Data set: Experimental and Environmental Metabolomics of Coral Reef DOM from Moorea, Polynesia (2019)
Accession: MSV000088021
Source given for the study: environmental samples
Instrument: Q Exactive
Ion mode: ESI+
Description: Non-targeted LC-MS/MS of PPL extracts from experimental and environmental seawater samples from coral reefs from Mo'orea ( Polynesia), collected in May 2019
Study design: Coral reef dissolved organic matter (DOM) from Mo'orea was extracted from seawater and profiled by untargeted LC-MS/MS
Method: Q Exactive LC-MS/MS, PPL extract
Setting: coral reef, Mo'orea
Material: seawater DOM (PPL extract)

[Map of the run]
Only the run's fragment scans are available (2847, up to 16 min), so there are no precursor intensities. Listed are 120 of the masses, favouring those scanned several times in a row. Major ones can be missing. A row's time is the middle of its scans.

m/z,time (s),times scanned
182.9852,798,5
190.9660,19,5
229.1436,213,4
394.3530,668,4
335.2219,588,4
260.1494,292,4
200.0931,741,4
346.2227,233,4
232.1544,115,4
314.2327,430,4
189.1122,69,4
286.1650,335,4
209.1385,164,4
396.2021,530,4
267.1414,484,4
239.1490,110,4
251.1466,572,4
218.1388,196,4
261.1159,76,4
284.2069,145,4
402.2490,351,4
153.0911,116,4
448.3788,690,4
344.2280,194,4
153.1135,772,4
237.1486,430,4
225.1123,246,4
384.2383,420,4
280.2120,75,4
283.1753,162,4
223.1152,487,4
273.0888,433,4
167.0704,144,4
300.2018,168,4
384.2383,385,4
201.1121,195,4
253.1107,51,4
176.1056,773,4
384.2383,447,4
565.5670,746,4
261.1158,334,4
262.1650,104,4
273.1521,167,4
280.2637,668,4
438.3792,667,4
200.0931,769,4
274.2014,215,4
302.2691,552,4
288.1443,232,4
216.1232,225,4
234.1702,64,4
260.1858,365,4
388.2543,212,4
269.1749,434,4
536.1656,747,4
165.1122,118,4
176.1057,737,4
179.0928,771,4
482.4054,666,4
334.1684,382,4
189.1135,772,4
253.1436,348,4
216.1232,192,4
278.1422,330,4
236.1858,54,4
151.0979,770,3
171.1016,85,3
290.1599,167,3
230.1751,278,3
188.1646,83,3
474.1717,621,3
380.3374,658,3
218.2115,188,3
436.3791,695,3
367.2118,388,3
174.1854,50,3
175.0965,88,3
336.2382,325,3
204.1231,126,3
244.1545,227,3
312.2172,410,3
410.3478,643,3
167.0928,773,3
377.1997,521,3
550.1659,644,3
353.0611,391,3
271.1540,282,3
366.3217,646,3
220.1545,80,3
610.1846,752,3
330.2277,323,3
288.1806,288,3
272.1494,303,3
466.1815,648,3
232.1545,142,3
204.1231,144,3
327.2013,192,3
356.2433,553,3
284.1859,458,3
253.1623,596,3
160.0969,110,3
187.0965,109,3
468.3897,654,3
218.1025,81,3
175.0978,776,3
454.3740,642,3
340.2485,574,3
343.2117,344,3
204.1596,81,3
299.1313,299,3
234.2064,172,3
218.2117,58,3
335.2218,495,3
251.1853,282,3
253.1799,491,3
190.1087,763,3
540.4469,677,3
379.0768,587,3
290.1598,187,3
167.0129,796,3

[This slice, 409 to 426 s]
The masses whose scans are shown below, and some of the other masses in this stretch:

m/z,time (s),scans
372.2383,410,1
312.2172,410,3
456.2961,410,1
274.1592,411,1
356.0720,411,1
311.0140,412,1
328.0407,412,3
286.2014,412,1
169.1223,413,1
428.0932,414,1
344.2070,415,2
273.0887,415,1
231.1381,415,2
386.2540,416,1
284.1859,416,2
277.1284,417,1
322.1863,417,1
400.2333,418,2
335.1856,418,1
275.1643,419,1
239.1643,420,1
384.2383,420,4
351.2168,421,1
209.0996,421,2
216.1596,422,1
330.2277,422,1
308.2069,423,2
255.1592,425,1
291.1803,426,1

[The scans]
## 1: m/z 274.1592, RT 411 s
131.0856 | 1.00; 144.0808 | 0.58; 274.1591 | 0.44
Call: C20H20N+; most likely C20H19N as [M+H]+. No structure assigned. Confidence 0.95.
Peaks: 274.1591 = C20H20N+ precursor; 144.0808 = C10H10N+ (loss of C10H10); 131.0856 = C10H11+ (loss of C10H9N)

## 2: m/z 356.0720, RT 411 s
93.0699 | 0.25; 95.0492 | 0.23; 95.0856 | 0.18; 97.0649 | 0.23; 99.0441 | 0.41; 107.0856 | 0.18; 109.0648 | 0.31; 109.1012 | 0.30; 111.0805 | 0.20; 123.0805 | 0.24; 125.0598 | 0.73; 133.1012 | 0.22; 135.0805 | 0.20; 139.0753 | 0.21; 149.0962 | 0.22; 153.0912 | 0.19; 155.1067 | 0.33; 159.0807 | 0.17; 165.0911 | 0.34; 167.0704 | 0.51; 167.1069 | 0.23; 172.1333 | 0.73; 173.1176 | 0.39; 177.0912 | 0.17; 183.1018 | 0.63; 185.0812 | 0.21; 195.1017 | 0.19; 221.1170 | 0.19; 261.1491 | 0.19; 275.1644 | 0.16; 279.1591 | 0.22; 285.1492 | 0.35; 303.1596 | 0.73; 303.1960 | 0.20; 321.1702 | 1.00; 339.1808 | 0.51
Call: Low-mass fragments fit 155.1067 C9H15O2+, 153.0912 C9H13O2+, 125.0598 C7H9O2+, 111.0805 C7H11O+, 109.1012 C8H13+, 109.0648 C7H9O+, 107.0856 C8H11+, 99.0441 C5H7O2+, 97.0649 C6H9O+, 95.0856 C7H11+, 95.0492 C6H7O+, 93.0699 C7H9+.

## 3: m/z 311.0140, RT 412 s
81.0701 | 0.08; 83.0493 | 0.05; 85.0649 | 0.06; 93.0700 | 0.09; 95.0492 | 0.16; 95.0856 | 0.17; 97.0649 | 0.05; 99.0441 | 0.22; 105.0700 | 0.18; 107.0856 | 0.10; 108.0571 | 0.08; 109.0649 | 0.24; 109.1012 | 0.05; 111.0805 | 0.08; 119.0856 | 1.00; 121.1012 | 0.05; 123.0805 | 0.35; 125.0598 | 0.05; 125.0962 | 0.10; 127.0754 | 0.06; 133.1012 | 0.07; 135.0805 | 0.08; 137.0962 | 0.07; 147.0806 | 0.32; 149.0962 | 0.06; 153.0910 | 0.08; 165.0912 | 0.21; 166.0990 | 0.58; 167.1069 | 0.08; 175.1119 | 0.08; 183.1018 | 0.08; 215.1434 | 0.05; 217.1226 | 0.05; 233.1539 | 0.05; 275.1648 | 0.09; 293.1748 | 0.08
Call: Low-mass fragments fit 109.0649 C7H9O+, 107.0856 C8H11+, 105.0700 C8H9+, 99.0441 C5H7O2+, 95.0856 C7H11+, 95.0492 C6H7O+, 93.0700 C7H9+, 85.0649 C5H9O+, 83.0493 C5H7O+, 81.0701 C6H9+.

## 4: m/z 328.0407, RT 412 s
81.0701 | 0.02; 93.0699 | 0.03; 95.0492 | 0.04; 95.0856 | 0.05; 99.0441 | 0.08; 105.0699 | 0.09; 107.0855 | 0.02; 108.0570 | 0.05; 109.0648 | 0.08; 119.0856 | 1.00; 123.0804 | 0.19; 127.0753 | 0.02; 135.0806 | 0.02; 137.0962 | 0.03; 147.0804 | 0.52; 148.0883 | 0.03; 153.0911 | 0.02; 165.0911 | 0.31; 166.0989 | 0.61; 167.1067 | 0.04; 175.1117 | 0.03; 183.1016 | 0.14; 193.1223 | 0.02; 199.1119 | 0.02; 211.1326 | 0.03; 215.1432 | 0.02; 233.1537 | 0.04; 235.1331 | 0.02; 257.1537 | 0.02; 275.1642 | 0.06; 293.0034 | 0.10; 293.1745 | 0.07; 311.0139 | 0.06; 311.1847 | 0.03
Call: Formula candidates: C14H15ClNO4S+, score 0.38. Mass differences fit H2O + NH3 to 293.0034. Low-mass fragments fit 119.0856 C9H11+, 109.0648 C7H9O+, 105.0699 C8H9+, 99.0441 C5H7O2+, 95.0856 C7H11+.

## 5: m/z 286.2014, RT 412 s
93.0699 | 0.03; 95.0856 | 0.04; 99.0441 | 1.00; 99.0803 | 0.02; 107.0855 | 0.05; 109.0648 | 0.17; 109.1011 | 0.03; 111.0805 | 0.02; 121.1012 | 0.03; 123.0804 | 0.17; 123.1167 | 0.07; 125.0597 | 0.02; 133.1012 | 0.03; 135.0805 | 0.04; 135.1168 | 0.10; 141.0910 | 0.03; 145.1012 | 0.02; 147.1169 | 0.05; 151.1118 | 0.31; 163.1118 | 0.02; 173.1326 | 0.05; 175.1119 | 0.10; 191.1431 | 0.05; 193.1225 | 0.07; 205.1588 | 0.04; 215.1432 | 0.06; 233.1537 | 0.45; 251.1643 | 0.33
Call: The ion is C15H28NO4+. Confidence 1.00.
Peaks: 251.1643 = C15H23O3+ (loss of H2O + NH3); 233.1537 = C15H21O2+ (loss of 2 H2O + NH3); 215.1432 = C15H19O+; 205.1588 = C14H21O+; 193.1225 = C12H17O2+; 191.1431 = C13H19O+; 175.1119 = C12H15O+; 173.1326 = C13H17+; 151.1118 = C10H15O+ (loss of C5H13NO3); 147.1169 = C11H15+; 135.1168 = C10H15+ (loss of C5H13NO4); 123.1167 = C9H15+ (loss of C6H13NO4); 109.0648 = C7H9O+ (loss of C8H19NO3); 107.0855 = C8H11+ (loss of C7H17NO4); 99.0441 = C5H7O2+ (loss of C10H21NO2)

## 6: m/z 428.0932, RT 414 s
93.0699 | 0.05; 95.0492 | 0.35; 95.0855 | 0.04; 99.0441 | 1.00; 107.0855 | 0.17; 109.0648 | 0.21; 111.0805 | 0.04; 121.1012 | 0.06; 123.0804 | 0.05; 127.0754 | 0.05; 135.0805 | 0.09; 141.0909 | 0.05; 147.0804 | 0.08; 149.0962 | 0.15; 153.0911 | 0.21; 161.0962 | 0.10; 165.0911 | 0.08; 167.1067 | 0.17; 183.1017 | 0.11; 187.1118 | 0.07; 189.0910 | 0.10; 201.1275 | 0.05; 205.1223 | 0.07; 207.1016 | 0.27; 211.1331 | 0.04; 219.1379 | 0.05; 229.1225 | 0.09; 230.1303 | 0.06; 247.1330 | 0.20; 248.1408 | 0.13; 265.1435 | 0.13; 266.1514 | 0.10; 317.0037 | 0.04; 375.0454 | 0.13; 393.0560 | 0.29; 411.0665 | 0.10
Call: Formula candidates: C19H23ClNO6S+, score 0.19. Mass differences fit H2O + NH3 to 393.0560. Low-mass fragments fit 167.1067 C10H15O2+, 165.0911 C10H13O2+, 153.0911 C9H13O2+, 141.0909 C8H13O2+, 127.0754 C7H11O2+, 109.0648 C7H9O+, 107.0855 C8H11+, 99.0441 C5H7O2+, 95.0492 C6H7O+.

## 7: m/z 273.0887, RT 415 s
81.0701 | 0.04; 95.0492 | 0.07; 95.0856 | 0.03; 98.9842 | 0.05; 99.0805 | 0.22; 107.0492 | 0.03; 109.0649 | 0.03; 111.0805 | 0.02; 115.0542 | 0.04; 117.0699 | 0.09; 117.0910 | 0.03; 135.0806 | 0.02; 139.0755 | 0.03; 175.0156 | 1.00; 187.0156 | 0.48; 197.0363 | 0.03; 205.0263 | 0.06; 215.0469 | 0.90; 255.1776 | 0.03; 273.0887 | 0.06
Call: Ion formula probably C12H18O5P+. Confidence 0.78.
Peaks: 273.0887 = C12H18O5P+ precursor; 215.0469 = C9H12O4P+ (loss of C3H6O); 205.0263 = C7H10O5P+ (loss of C5H8); 187.0156 = C7H8O4P+ (loss of C5H10O); 175.0156 = C6H8O4P+ (loss of C6H10O); 117.0699 = C9H9+ (loss of C3H9O5P); 99.0805 = C6H11O+ (loss of C6H7O4P); 98.9842 = H4O4P+ (loss of C12H14O); 95.0492 = C6H7O+ (loss of C6H11O4P)

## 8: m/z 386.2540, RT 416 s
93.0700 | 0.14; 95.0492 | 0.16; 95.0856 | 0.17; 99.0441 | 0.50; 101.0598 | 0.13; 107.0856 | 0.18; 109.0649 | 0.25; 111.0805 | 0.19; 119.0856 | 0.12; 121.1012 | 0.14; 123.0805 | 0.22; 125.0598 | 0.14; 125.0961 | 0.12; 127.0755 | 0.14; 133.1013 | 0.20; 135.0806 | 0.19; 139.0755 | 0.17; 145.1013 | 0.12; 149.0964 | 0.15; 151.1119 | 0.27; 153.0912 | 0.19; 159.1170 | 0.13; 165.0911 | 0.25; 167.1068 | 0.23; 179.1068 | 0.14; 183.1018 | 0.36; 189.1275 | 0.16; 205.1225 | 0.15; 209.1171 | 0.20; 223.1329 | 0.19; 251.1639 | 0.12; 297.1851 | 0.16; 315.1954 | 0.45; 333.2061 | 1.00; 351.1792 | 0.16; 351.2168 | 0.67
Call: The ion is C20H36NO6+. Confidence 1.00.
Peaks: 351.2168 = C20H31O5+ (loss of H2O + NH3); 333.2061 = C20H29O4+ (loss of 2 H2O + NH3); 315.1954 = C20H27O3+; 297.1851 = C20H25O2+; 251.1639 = C15H23O3+ (loss of C5H13NO3); 223.1329 = C13H19O3+ (loss of C7H17NO3); 209.1171 = C12H17O3+ (loss of C8H19NO3); 205.1225 = C13H17O2+; 189.1275 = C13H17O+; 183.1018 = C10H15O3+; 179.1068 = C11H15O2+; 167.1068 = C10H15O2+; 165.0911 = C10H13O2+; 159.1170 = C12H15+; 153.0912 = C9H13O2+; 151.1119 = C10H15O+; 145.1013 = C11H13+; 139.0755 = C8H11O2+; 127.0755 = C7H11O2+; 125.0961 = C8H13O+; 125.0598 = C7H9O2+; 119.0856 = C9H11+; 111.0805 = C7H11O+; 109.0649 = C7H9O+; 107.0856 = C8H11+; 101.0598 = C5H9O2+; 99.0441 = C5H7O2+; 95.0856 = C7H11+; 95.0492 = C6H7O+; 93.0700 = C7H9+

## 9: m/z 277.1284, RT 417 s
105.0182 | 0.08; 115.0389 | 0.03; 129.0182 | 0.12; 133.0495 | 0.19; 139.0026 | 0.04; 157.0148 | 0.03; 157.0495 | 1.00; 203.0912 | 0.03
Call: Neutral formula C12H20O7 ([M+H]+); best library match Triethyl citrate, SMILES CCOC(=O)CC(O)(CC(=O)OCC)C(=O)OCC. Belongs to Organic acids and derivatives / Carboxylic acids and derivatives.
Peaks: 203.0912 = C9H15O5+ (loss of C3H6O2); 157.0495 = C7H9O4+ (loss of C5H12O3); 133.0495 = C5H9O4+ (loss of C7H12O3); 129.0182 = C5H5O4+ (loss of C7H16O3); 115.0389 = C5H7O3+ (loss of C7H14O4); 105.0182 = C3H5O4+ (loss of C9H16O3)

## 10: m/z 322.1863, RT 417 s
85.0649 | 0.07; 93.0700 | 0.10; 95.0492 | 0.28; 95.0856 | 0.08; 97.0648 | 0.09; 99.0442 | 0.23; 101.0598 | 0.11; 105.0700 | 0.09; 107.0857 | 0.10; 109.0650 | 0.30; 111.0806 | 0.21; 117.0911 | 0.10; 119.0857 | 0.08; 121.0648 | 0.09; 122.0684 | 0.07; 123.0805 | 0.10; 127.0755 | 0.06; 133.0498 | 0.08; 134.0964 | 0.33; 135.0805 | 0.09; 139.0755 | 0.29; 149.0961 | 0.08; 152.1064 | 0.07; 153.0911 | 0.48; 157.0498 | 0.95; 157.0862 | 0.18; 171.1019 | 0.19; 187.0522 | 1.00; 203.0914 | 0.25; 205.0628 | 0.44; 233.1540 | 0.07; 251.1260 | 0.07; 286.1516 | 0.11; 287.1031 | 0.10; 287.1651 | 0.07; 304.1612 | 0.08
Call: The ion is C14H28NO7+. A better scan would help confirm this. Confidence 0.97.
Peaks: 203.0914 = C9H15O5+ (loss of C5H13NO2); 171.1019 = C9H15O3+ (loss of C5H13NO4); 157.0862 = C8H13O3+ (loss of C6H15NO4); 157.0498 = C7H9O4+; 153.0911 = C9H13O2+; 152.1064 = C9H14NO+; 139.0755 = C8H11O2+; 133.0498 = C5H9O4+ (loss of C9H19NO3); 127.0755 = C7H11O2+ (loss of C7H17NO5); 121.0648 = C8H9O+; 119.0857 = C9H11+; 117.0911 = C6H13O2+; 111.0806 = C7H11O+; 109.0650 = C7H9O+; 107.0857 = C8H11+; 105.0700 = C8H9+; 101.0598 = C5H9O2+; 99.0442 = C5H7O2+; 97.0648 = C6H9O+; 95.0856 = C7H11+; 95.0492 = C6H7O+; 93.0700 = C7H9+; 85.0649 = C5H9O+

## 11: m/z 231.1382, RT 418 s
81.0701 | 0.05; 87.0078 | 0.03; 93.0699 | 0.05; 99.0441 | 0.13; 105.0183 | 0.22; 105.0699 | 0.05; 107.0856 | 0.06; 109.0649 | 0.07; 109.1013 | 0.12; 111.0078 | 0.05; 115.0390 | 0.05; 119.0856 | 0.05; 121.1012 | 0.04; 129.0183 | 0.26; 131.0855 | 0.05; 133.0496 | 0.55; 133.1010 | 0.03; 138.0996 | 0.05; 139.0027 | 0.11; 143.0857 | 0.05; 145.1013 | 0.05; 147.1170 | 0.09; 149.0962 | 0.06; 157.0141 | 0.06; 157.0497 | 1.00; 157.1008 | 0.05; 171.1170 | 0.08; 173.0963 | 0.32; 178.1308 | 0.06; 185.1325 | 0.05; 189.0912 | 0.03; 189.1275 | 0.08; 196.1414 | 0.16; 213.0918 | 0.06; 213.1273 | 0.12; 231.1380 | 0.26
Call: The ion is C15H19O2+. Much of the strong signal is not assigned to this ion.

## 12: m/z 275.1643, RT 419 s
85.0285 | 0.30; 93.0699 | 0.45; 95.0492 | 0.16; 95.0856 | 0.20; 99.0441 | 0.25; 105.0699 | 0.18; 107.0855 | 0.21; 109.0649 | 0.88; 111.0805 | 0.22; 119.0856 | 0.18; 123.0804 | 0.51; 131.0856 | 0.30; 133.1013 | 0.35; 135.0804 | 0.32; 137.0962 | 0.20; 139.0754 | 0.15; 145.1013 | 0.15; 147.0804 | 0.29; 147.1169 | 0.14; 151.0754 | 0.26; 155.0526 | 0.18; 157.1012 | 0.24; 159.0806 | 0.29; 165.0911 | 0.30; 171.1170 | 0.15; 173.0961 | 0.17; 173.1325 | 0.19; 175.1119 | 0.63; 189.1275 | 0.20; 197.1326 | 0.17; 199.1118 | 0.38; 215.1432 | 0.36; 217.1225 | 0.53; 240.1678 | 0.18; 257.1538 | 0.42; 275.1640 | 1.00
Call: The ion is C17H23O3+. Confidence 1.00.
Peaks: 275.1640 = C17H23O3+ precursor; 257.1538 = C17H21O2+ (loss of H2O); 217.1225 = C14H17O2+ (loss of C3H6O); 215.1432 = C15H19O+ (loss of C2H4O2); 199.1118 = C14H15O+ (loss of C3H8O2); 197.1326 = C15H17+ (loss of C2H6O3); 189.1275 = C13H17O+ (loss of C4H6O2); 175.1119 = C12H15O+ (loss of C5H8O2); 173.1325 = C13H17+ (loss of C4H6O3); 173.0961 = C12H13O+ (loss of C5H10O2); 171.1170 = C13H15+ (loss of C4H8O3); 165.0911 = C10H13O2+ (loss of C7H10O); 159.0806 = C11H11O+ (loss of C6H12O2); 157.1012 = C12H13+ (loss of C5H10O3); 151.0754 = C9H11O2+ (loss of C8H12O); 147.1169 = C11H15+ (loss of C6H8O3); 147.0804 = C10H11O+ (loss of C7H12O2); 145.1013 = C11H13+ (loss of C6H10O3); 139.0754 = C8H11O2+ (loss of C9H12O); 137.0962 = C9H13O+ (loss of C8H10O2); 131.0856 = C10H11+ (loss of C7H12O3); 119.0856 = C9H11+ (loss of C8H12O3); 111.0805 = C7H11O+ (loss of C10H12O2); 109.0649 = C7H9O+ (loss of C10H14O2); 107.0855 = C8H11+ (loss of C9H12O3); 105.0699 = C8H9+ (loss of C9H14O3); 99.0441 = C5H7O2+ (loss of C12H16O); 95.0856 = C7H11+ (loss of C10H12O3); 95.0492 = C6H7O+ (loss of C11H16O2); 93.0699 = C7H9+ (loss of C10H14O3); 85.0285 = C4H5O2+ (loss of C13H18O)

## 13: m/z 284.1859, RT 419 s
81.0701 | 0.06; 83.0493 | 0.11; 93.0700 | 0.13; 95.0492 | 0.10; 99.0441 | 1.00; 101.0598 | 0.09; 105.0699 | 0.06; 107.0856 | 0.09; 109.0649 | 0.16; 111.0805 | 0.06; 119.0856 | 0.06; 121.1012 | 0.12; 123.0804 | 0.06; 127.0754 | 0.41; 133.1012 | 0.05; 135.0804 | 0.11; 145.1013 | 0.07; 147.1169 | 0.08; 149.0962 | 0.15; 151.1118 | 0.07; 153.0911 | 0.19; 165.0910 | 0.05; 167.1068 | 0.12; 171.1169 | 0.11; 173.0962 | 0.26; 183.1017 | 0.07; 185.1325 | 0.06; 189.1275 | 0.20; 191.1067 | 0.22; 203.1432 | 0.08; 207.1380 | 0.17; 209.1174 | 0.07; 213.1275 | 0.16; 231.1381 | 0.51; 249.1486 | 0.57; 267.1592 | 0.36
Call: C15H26NO4+; most likely C15H22O4 as [M+NH4]+. No structure assigned. Confidence 0.99.
Peaks: 267.1592 = C15H23O4+ (loss of NH3); 249.1486 = C15H21O3+ (loss of H2O + NH3); 231.1381 = C15H19O2+ (loss of 2 H2O + NH3); 213.1275 = C15H17O+; 209.1174 = C12H17O3+ (loss of C3H9NO); 207.1380 = C13H19O2+ (loss of C2H7NO2); 203.1432 = C14H19O+; 191.1067 = C12H15O2+; 189.1275 = C13H17O+; 185.1325 = C14H17+; 183.1017 = C10H15O3+ (loss of C5H11NO); 173.0962 = C12H13O+; 171.1169 = C13H15+; 167.1068 = C10H15O2+ (loss of C5H11NO2); 165.0910 = C10H13O2+ (loss of C5H13NO2); 153.0911 = C9H13O2+ (loss of C6H13NO2); 151.1118 = C10H15O+ (loss of C5H11NO3); 147.1169 = C11H15+ (loss of C4H11NO4); 145.1013 = C11H13+; 127.0754 = C7H11O2+ (loss of C8H15NO2); 119.0856 = C9H11+ (loss of C6H15NO4); 111.0805 = C7H11O+ (loss of C8H15NO3); 109.0649 = C7H9O+ (loss of C8H17NO3); 107.0856 = C8H11+ (loss of C7H15NO4); 105.0699 = C8H9+ (loss of C7H17NO4); 101.0598 = C5H9O2+ (loss of C10H17NO2); 99.0441 = C5H7O2+ (loss of C10H19NO2); 95.0492 = C6H7O+ (loss of C9H19NO3); 93.0700 = C7H9+ (loss of C8H17NO4); 83.0493 = C5H7O+; 81.0701 = C6H9+

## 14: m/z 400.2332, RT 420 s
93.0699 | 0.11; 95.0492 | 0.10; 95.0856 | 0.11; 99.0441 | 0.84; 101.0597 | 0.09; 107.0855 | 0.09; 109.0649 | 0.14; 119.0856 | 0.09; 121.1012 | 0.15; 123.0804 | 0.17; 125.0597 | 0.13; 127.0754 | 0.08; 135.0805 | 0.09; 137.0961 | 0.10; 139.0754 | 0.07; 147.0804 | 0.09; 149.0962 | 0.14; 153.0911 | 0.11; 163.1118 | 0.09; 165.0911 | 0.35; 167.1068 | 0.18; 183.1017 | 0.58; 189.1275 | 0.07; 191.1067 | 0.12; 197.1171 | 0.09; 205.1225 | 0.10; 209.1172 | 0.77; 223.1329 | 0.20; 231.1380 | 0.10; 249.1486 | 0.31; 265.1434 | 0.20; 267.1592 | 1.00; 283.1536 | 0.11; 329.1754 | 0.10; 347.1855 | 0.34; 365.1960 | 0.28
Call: C20H34NO7+; most likely C20H30O7 as [M+NH4]+. No structure assigned. Confidence 0.99.
Peaks: 365.1960 = C20H29O6+ (loss of H2O + NH3); 347.1855 = C20H27O5+ (loss of 2 H2O + NH3); 329.1754 = C20H25O4+; 283.1536 = C15H23O5+ (loss of C5H11NO2); 267.1592 = C15H23O4+ (loss of C5H11NO3); 265.1434 = C15H21O4+ (loss of C5H13NO3); 249.1486 = C15H21O3+ (loss of C5H13NO4); 223.1329 = C13H19O3+ (loss of C7H15NO4); 209.1172 = C12H17O3+ (loss of C8H17NO4); 205.1225 = C13H17O2+ (loss of C7H17NO5); 197.1171 = C11H17O3+; 191.1067 = C12H15O2+; 189.1275 = C13H17O+; 183.1017 = C10H15O3+; 167.1068 = C10H15O2+; 165.0911 = C10H13O2+; 163.1118 = C11H15O+; 153.0911 = C9H13O2+; 147.0804 = C10H11O+; 139.0754 = C8H11O2+; 137.0961 = C9H13O+; 127.0754 = C7H11O2+; 125.0597 = C7H9O2+; 119.0856 = C9H11+; 109.0649 = C7H9O+; 107.0855 = C8H11+; 101.0597 = C5H9O2+; 99.0441 = C5H7O2+; 95.0856 = C7H11+; 95.0492 = C6H7O+; 93.0699 = C7H9+

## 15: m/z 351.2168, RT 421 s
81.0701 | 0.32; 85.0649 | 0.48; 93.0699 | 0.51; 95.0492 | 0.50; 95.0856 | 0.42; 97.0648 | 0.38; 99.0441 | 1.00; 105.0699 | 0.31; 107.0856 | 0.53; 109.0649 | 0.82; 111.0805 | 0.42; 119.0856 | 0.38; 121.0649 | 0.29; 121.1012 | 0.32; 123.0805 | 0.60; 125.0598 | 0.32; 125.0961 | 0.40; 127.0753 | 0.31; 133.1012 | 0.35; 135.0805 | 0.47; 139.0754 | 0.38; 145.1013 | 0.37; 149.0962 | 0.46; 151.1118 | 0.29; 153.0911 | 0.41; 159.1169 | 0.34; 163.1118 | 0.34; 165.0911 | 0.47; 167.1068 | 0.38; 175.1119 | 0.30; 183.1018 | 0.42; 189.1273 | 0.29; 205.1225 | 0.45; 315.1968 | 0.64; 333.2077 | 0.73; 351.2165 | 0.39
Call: The ion is C20H31O5+. A better scan would help confirm this. Confidence 0.98.
Peaks: 351.2165 = C20H31O5+ precursor; 205.1225 = C13H17O2+ (loss of C7H14O3); 189.1273 = C13H17O+ (loss of C7H14O4); 183.1018 = C10H15O3+ (loss of C10H16O2); 175.1119 = C12H15O+ (loss of C8H16O4); 167.1068 = C10H15O2+ (loss of C10H16O3); 165.0911 = C10H13O2+ (loss of C10H18O3); 163.1118 = C11H15O+ (loss of C9H16O4); 159.1169 = C12H15+ (loss of C8H16O5); 153.0911 = C9H13O2+ (loss of C11H18O3); 151.1118 = C10H15O+; 145.1013 = C11H13+; 139.0754 = C8H11O2+; 127.0753 = C7H11O2+; 125.0961 = C8H13O+; 125.0598 = C7H9O2+; 121.0649 = C8H9O+; 119.0856 = C9H11+; 111.0805 = C7H11O+; 109.0649 = C7H9O+; 107.0856 = C8H11+; 105.0699 = C8H9+; 99.0441 = C5H7O2+; 97.0648 = C6H9O+; 95.0856 = C7H11+; 95.0492 = C6H7O+; 93.0699 = C7H9+; 85.0649 = C5H9O+; 81.0701 = C6H9+

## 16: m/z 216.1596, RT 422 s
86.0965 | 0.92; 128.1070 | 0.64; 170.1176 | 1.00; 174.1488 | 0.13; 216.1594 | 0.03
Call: [M+H]+ of C11H21NO3: Ethyl 3-(N-butylacetamido)propionate, CCCCN(CCC(=O)OCC)C(C)=O. Confidence 0.96. Class: Carboxylic acids and derivatives.
Candidates for C11H21NO3 [M+H]+, with the chance of each: Ethyl 3-(N-butylacetamido)propionate, CCCCN(CCC(=O)OCC)C(C)=O, p=96%; other, p=4%
Peaks: 216.1594 = C11H22NO3+ precursor; 174.1488 = C9H20NO2+ (loss of C2H2O); 170.1176 = C9H16NO2+ (loss of C2H6O); 128.1070 = C7H14NO+ from *CN(CCCC)C(C)=O; 86.0965 = C5H12N+ (loss of C6H10O3)

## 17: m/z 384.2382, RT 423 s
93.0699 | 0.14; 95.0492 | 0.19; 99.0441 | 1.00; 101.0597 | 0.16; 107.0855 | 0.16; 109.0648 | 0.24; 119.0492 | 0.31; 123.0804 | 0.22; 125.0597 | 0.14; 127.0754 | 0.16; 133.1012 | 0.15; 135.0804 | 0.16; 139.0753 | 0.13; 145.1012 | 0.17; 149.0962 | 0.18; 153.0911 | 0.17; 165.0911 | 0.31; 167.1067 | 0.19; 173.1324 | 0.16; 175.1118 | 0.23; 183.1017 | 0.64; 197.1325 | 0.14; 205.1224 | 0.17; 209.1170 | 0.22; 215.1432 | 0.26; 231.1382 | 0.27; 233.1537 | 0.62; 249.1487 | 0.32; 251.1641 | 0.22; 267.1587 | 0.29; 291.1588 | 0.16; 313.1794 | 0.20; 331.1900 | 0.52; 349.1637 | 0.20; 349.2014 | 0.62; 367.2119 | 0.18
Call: C20H34NO6+; most likely C20H30O6 as [M+NH4]+. No structure assigned. Confidence 0.92.
Peaks: 367.2119 = C20H31O6+ (loss of NH3); 349.2014 = C20H29O5+ (loss of H2O + NH3); 331.1900 = C20H27O4+ (loss of 2 H2O + NH3); 313.1794 = C20H25O3+; 291.1588 = C17H23O4+; 267.1587 = C15H23O4+ (loss of C5H11NO2); 251.1641 = C15H23O3+ (loss of C5H11NO3); 249.1487 = C15H21O3+ (loss of C5H13NO3); 233.1537 = C15H21O2+ (loss of C5H13NO4); 209.1170 = C12H17O3+ (loss of C8H17NO3); 205.1224 = C13H17O2+ (loss of C7H17NO4); 197.1325 = C15H17+; 183.1017 = C10H15O3+; 175.1118 = C12H15O+; 173.1324 = C13H17+; 167.1067 = C10H15O2+; 165.0911 = C10H13O2+; 153.0911 = C9H13O2+; 145.1012 = C11H13+; 139.0753 = C8H11O2+; 127.0754 = C7H11O2+; 125.0597 = C7H9O2+; 119.0492 = C8H7O+; 109.0648 = C7H9O+; 107.0855 = C8H11+; 101.0597 = C5H9O2+; 99.0441 = C5H7O2+; 95.0492 = C6H7O+; 93.0699 = C7H9+

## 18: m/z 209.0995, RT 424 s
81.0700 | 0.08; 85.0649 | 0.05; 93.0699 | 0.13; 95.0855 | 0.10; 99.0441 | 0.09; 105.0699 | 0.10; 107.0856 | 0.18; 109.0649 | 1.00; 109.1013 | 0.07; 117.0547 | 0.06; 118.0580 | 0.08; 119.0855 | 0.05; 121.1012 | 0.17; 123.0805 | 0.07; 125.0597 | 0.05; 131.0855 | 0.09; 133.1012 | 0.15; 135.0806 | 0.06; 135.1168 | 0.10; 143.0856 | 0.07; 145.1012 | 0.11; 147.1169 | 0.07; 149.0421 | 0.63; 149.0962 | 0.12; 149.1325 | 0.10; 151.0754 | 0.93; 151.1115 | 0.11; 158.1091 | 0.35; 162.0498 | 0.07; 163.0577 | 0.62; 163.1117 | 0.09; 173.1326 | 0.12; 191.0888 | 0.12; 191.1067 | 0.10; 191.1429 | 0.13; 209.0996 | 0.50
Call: The ion is C12H17OS+. Confidence 1.00.
Peaks: 209.0996 = C12H17OS+ precursor; 191.0888 = C12H15S+ (loss of H2O); 163.1117 = C11H15O+ (loss of CH2S); 163.0577 = C10H11S+ (loss of C2H6O); 158.1091 = C12H14+•; 151.1115 = C10H15O+ (loss of C2H2S); 149.1325 = C11H17+ (loss of COS); 149.0421 = C9H9S+ (loss of C3H8O); 147.1169 = C11H15+ (loss of CH2OS); 145.1012 = C11H13+ (loss of CH4OS); 143.0856 = C11H11+; 135.1168 = C10H15+ (loss of C2H2OS); 131.0855 = C10H11+ (loss of C2H6OS); 119.0855 = C9H11+ (loss of C3H6OS); 109.1013 = C8H13+ (loss of C4H4OS); 109.0649 = C7H9O+ (loss of C5H8S); 107.0856 = C8H11+ (loss of C4H6OS); 105.0699 = C8H9+ (loss of C4H8OS); 95.0855 = C7H11+ (loss of C5H6OS); 93.0699 = C7H9+ (loss of C5H8OS); 85.0649 = C5H9O+ (loss of C7H8S); 81.0700 = C6H9+ (loss of C6H8OS)

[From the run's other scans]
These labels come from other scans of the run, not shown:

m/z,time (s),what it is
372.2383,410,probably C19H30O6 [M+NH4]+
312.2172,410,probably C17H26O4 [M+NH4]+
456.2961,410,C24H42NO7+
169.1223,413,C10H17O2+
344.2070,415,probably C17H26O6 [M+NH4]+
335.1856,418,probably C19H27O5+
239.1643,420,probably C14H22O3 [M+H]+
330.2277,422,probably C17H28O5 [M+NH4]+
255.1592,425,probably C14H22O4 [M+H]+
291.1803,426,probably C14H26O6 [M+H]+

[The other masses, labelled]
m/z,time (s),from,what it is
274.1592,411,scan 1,probably C20H19N [M+H]+
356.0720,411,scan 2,unassigned
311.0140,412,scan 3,unassigned
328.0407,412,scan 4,unassigned
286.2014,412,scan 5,C15H28NO4+
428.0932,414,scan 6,unassigned
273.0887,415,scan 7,tentatively C12H18O5P+
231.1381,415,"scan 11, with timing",probably [M+H-2H2O]+ of the molecule that gives 284.1859 (C15H22O4)
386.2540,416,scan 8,C20H36NO6+
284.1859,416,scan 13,probably C15H22O4 [M+NH4]+
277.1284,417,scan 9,"putatively Triethyl citrate, C12H20O7 [M+H]+, usually a lab contaminant"
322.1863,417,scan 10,probably C14H28NO7+
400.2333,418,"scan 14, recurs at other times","probably C20H30O7 [M+NH4]+ (perhaps background, or a peak's tail)"
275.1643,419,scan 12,C17H23O3+
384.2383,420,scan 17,probably C20H30O6 [M+NH4]+
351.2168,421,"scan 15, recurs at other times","probably C20H31O5+ (perhaps background, or a peak's tail)"
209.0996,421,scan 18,C12H17OS+
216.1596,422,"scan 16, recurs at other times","Ethyl 3-(N-butylacetamido)propionate, C11H21NO3 [M+H]+ (perhaps background, or a peak's tail)"
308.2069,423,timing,probably [M+NH4]+ of the molecule that gives 291.1803 (C14H26O6)

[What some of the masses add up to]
- At 416 s, 2 masses probably come from one molecule, C15H22O4: 284.1859 [M+NH4]+ and 231.1381 [M+H-2H2O]+.
- At 426 s, 2 masses probably come from one molecule, C14H26O6: 291.1803 [M+H]+ and 308.2069 [M+NH4]+.